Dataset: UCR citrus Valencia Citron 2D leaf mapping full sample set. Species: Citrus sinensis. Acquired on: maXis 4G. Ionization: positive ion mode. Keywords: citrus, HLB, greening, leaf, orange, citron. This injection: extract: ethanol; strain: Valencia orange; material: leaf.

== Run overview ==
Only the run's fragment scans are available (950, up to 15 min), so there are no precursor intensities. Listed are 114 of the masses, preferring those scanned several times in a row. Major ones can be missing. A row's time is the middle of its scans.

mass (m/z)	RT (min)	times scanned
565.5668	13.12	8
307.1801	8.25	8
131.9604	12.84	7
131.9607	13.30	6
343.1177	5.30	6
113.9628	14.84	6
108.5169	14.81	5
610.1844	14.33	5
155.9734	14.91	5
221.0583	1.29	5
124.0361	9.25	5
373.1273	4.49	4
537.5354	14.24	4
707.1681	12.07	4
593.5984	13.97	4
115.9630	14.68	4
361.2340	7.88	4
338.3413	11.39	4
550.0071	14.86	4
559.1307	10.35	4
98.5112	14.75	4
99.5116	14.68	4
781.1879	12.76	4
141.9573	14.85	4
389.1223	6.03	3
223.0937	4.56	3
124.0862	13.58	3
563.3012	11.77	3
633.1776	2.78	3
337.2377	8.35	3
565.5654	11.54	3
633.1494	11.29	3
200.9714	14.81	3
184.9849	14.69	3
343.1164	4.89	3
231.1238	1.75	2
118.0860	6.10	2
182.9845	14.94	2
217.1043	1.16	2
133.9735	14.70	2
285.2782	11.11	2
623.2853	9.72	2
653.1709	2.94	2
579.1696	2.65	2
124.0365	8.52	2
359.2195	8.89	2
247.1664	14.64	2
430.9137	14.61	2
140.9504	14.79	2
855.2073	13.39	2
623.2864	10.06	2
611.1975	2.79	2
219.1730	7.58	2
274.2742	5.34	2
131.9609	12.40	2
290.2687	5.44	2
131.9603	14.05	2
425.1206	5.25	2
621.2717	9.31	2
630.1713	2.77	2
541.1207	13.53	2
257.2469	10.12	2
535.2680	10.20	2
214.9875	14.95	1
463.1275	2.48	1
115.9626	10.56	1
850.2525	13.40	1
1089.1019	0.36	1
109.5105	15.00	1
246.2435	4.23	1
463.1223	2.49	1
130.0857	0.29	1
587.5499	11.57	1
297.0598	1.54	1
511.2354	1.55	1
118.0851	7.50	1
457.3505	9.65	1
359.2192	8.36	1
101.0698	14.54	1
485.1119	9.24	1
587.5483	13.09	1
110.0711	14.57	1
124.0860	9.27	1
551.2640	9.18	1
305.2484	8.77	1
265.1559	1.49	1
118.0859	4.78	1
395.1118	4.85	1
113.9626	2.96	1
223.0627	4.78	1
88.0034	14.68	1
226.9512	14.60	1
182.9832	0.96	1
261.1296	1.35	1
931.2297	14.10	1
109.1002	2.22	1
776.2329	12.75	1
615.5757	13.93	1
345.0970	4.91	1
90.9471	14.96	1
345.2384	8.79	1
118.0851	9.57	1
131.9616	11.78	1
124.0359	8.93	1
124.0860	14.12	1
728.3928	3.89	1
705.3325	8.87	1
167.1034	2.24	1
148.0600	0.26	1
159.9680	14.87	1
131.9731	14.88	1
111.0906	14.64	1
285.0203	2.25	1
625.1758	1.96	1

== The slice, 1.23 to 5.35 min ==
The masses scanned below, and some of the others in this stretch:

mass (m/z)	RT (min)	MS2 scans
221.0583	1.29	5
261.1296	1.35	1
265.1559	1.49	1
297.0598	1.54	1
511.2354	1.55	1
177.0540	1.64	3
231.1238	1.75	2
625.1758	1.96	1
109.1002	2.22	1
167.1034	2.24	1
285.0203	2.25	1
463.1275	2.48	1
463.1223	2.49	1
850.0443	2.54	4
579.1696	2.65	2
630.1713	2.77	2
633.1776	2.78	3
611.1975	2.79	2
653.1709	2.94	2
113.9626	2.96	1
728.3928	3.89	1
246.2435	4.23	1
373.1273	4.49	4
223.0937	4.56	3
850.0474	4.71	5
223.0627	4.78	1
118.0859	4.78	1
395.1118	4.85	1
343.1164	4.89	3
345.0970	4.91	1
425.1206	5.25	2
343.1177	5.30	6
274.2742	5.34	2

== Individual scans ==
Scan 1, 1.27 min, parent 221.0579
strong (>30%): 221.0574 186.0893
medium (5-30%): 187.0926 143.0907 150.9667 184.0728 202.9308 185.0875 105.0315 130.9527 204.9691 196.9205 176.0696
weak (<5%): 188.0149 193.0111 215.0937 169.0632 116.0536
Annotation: Composition C10H10ClN4+; not identified further. A better scan would help confirm this.

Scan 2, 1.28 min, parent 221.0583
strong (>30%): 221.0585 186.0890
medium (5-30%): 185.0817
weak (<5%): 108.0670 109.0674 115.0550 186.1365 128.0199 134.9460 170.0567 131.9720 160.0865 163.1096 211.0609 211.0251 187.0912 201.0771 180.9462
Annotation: C10H10ClN4+; most likely C10H9ClN4 as [M+H]+. No structure assigned. A better scan would help confirm this. Confidence 0.92.
Peak formulas, by exact mass: m/z 160.0865 C9H10N3+ | m/z 185.0817 C10H9N4+ | m/z 221.0585 C10H10ClN4+ (precursor)

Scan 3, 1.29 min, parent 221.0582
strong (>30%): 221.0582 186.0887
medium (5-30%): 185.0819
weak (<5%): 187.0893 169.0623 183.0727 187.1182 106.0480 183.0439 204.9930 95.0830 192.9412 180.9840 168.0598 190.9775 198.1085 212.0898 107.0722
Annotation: C10H10ClN4+; most likely C10H9ClN4 as [M+H]+. No structure assigned. A better scan would help confirm this. Confidence 0.92.
Peak formulas, by exact mass: m/z 183.0439 C7H8ClN4+ | m/z 185.0819 C10H9N4+ | m/z 221.0582 C10H10ClN4+ (precursor)

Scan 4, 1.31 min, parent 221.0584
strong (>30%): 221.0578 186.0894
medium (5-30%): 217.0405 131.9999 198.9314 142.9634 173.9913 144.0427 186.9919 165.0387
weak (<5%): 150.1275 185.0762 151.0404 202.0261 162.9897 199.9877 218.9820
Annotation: C10H10ClN4+; most likely C10H9ClN4 as [M+H]+. No structure assigned. A better scan would help confirm this. Confidence 0.91.

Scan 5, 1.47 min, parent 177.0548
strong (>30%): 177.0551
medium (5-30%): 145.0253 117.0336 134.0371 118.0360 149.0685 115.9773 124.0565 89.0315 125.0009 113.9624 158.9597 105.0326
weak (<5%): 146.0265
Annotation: Composition C10H9O3+; not identified further. A better scan would help confirm this.

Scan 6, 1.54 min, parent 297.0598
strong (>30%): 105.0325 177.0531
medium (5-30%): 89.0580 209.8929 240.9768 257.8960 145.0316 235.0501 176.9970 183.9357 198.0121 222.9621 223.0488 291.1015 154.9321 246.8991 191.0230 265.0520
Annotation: C13H13O8+; most likely C13H12O8 as [M+H]+. No structure assigned. A better scan would help confirm this. Confidence 0.72.
Peak formulas, by exact mass: m/z 105.0325 C7H5O+ | m/z 177.0531 C10H9O3+
Possible structures for C13H12O8 [M+H]+ (probability): 2-(2-benzoyloxy-2-oxoethyl)-2-hydroxybutanedioic acid, O=C(O)CC(O)(CC(=O)OC(=O)c1ccccc1)C(=O)O 0.08 | 2-benzoyloxypropane-1,2,3-tricarboxylic acid, O=C(O)CC(CC(=O)O)(OC(=O)c1ccccc1)C(=O)O 0.05 | none of these 0.87

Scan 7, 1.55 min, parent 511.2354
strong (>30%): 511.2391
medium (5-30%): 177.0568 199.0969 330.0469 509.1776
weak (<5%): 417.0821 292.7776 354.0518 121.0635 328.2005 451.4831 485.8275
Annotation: Composition C20H40NaO13+; not identified further. Another ion of the same compound would help confirm this.

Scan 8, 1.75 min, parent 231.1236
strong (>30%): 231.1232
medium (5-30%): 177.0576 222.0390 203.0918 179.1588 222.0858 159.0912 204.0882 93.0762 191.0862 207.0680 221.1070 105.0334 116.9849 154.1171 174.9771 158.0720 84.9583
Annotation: Ion formula probably C12H15N4O+. A better scan would help confirm this.

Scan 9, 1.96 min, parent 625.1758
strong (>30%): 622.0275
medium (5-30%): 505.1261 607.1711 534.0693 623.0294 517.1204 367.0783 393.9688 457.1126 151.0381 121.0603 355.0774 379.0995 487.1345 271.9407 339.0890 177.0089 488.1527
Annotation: Composition C28H33O16+; not identified further. A better scan would help confirm this. Much of the strong signal is not assigned to this ion.

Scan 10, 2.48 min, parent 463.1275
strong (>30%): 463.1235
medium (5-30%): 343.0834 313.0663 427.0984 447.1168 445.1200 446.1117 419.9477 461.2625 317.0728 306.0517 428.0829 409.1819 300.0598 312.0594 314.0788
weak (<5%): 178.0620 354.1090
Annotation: Composition C22H23O11+; not identified further. A better scan would help confirm this.

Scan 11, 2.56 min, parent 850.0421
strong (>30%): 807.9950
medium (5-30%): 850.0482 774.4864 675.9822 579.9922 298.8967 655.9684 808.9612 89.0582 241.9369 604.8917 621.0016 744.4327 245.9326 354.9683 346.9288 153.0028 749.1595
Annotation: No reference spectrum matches. No confident formula. Mass differences fit C3H6 to 807.9950.

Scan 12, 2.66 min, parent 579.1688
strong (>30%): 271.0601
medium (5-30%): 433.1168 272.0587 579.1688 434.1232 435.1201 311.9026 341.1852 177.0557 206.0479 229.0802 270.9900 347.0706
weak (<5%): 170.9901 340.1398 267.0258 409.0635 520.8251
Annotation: C27H31O14+; most likely C27H30O14 as [M+H]+. No structure assigned. A better scan would help confirm this. Confidence 0.77.
Peak formulas, by exact mass: m/z 271.0601 C15H11O5+ | m/z 409.0635 C14H17O14+ | m/z 579.1688 C27H31O14+ (precursor)

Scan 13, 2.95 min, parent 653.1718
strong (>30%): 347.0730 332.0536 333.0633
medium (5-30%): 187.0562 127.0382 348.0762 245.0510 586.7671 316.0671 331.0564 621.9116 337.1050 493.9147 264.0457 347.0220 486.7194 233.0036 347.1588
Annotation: Ion formula probably C29H33O17+. Confidence 0.80.
Peak formulas, by exact mass: m/z 127.0382 C6H7O3+ | m/z 245.0510 C6H13O10+ | m/z 331.0564 C20H11O5+ | m/z 333.0633 C9H17O13+ | m/z 337.1050 C20H17O5+ | m/z 347.0220 C12H11O12+ | m/z 347.0730 C17H15O8+

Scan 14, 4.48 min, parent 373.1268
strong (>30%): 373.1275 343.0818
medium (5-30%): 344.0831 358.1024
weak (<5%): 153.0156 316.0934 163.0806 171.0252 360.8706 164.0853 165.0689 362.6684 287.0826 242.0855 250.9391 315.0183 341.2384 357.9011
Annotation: C20H21O7+; most likely C20H20O7 as [M+H]+. No structure assigned. Confidence 0.84.
Peak formulas, by exact mass: m/z 165.0689 C13H9+ | m/z 343.0818 C18H15O7+ | m/z 373.1275 C20H21O7+ (precursor)

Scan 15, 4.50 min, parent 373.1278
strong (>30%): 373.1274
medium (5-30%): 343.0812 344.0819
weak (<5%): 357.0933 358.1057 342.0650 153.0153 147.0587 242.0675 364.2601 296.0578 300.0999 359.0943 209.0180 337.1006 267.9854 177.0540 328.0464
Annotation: C20H21O7+; most likely C20H20O7 as [M+H]+. No structure assigned. Confidence 0.84.
Peak formulas, by exact mass: m/z 177.0540 C10H9O3+ | m/z 343.0812 C18H15O7+ | m/z 357.0933 C19H17O7+ | m/z 373.1274 C20H21O7+ (precursor)

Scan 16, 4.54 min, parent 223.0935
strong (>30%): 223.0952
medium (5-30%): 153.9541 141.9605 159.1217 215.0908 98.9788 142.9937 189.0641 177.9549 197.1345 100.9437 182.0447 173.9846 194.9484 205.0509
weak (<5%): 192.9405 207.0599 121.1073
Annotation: Ion formula probably C10H16NaO4+. Another ion of the same compound would help confirm this.

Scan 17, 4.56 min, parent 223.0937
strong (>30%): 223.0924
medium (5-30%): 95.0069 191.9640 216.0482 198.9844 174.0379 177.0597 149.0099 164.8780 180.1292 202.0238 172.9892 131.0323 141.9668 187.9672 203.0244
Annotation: Composition C10H16NaO4+; not identified further. Another ion of the same compound would help confirm this.

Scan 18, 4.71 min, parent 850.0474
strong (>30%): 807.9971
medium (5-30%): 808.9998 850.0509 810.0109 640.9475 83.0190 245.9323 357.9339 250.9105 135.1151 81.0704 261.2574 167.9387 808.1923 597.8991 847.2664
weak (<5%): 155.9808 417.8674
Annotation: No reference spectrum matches. No confident formula. Mass differences fit C3H6 to 807.9971.

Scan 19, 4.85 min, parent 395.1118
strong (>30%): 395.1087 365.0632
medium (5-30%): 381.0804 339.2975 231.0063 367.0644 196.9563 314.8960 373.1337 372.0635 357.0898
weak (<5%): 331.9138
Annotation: Composition C20H20NaO7+; not identified further. A better scan would help confirm this.

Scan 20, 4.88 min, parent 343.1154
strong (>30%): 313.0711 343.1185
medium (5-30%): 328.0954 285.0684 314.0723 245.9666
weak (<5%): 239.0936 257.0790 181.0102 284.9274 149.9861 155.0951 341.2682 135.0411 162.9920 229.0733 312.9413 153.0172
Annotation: C19H19O6+; most likely C19H18O6 as [M+H]+. No structure assigned. A better scan would help confirm this. Confidence 0.88.
Peak formulas, by exact mass: m/z 257.0790 C15H13O4+ | m/z 313.0711 C17H13O6+ | m/z 343.1185 C19H19O6+ (precursor)

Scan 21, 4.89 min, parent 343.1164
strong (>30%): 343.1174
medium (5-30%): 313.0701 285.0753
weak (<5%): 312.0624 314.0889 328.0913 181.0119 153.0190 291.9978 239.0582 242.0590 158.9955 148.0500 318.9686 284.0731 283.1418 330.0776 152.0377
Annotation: C19H19O6+; most likely C19H18O6 as [M+H]+. No structure assigned. Confidence 0.82.
Peak formulas, by exact mass: m/z 153.0190 C7H5O4+ | m/z 181.0119 C8H5O5+ | m/z 285.0753 C16H13O5+ | m/z 313.0701 C17H13O6+ | m/z 343.1174 C19H19O6+ (precursor)
Possible structures for C19H18O6 [M+H]+ (probability): 6-Demethoxytangeretin, COc1ccc(-c2cc(=O)c3c(OC)cc(OC)c(OC)c3o2)cc1 0.37 | none of these 0.63

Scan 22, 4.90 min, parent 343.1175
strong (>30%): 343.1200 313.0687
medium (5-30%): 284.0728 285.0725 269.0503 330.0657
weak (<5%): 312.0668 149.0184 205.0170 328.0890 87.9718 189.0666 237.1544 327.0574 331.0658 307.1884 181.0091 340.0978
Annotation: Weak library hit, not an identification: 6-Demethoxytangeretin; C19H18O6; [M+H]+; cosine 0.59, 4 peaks. No confident formula.

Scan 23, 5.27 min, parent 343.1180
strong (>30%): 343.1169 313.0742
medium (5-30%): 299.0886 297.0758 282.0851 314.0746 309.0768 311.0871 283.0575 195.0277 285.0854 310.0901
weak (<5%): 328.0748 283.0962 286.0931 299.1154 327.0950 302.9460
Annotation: C19H19O6+; most likely C19H18O6 as [M+H]+. No structure assigned.

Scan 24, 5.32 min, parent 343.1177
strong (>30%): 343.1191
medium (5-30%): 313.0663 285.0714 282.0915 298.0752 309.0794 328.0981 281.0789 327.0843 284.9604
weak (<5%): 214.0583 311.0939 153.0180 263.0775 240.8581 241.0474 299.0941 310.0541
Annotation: C19H19O6+; most likely C19H18O6 as [M+H]+. No structure assigned.

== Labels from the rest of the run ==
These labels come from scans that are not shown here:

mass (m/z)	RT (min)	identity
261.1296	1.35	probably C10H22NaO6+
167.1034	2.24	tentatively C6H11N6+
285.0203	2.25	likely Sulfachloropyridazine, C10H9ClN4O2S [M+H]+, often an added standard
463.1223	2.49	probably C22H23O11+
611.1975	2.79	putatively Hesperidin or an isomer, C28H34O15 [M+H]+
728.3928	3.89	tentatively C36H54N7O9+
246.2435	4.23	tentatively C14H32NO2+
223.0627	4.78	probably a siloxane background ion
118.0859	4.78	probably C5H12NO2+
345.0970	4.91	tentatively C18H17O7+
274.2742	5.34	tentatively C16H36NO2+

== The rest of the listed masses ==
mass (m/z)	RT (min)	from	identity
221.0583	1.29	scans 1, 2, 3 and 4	probably C10H9ClN4 [M+H]+
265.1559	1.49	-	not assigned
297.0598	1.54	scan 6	probably C13H12O8 [M+H]+
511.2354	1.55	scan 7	probably C20H40NaO13+
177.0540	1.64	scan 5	probably C10H9O3+
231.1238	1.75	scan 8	tentatively C12H15N4O+
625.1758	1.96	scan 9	probably C28H33O16+ (the spectrum may be mixed)
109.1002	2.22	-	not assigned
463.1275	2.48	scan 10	probably C22H23O11+
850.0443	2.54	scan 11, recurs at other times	not assigned (perhaps background, or a peak's tail)
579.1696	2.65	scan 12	probably C27H30O14 [M+H]+
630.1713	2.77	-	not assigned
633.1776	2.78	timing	probably [M+Na]+ of the molecule that gives 611.1975 (putatively Hesperidin or an isomer)
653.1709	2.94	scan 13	tentatively C29H33O17+
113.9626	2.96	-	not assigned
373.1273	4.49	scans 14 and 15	probably C20H20O7 [M+H]+
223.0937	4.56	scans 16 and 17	tentatively C10H16NaO4+
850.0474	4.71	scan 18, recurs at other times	not assigned (perhaps background, or a peak's tail)
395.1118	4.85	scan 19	probably C20H20NaO7+
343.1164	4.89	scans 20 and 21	probably C19H18O6 [M+H]+
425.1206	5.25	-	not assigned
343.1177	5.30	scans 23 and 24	probably C19H18O6 [M+H]+

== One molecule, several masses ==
- At 2.79 min, 2 masses probably come from one molecule, putatively Hesperidin or an isomer (C28H34O15): 611.1975 [M+H]+ and 633.1776 [M+Na]+.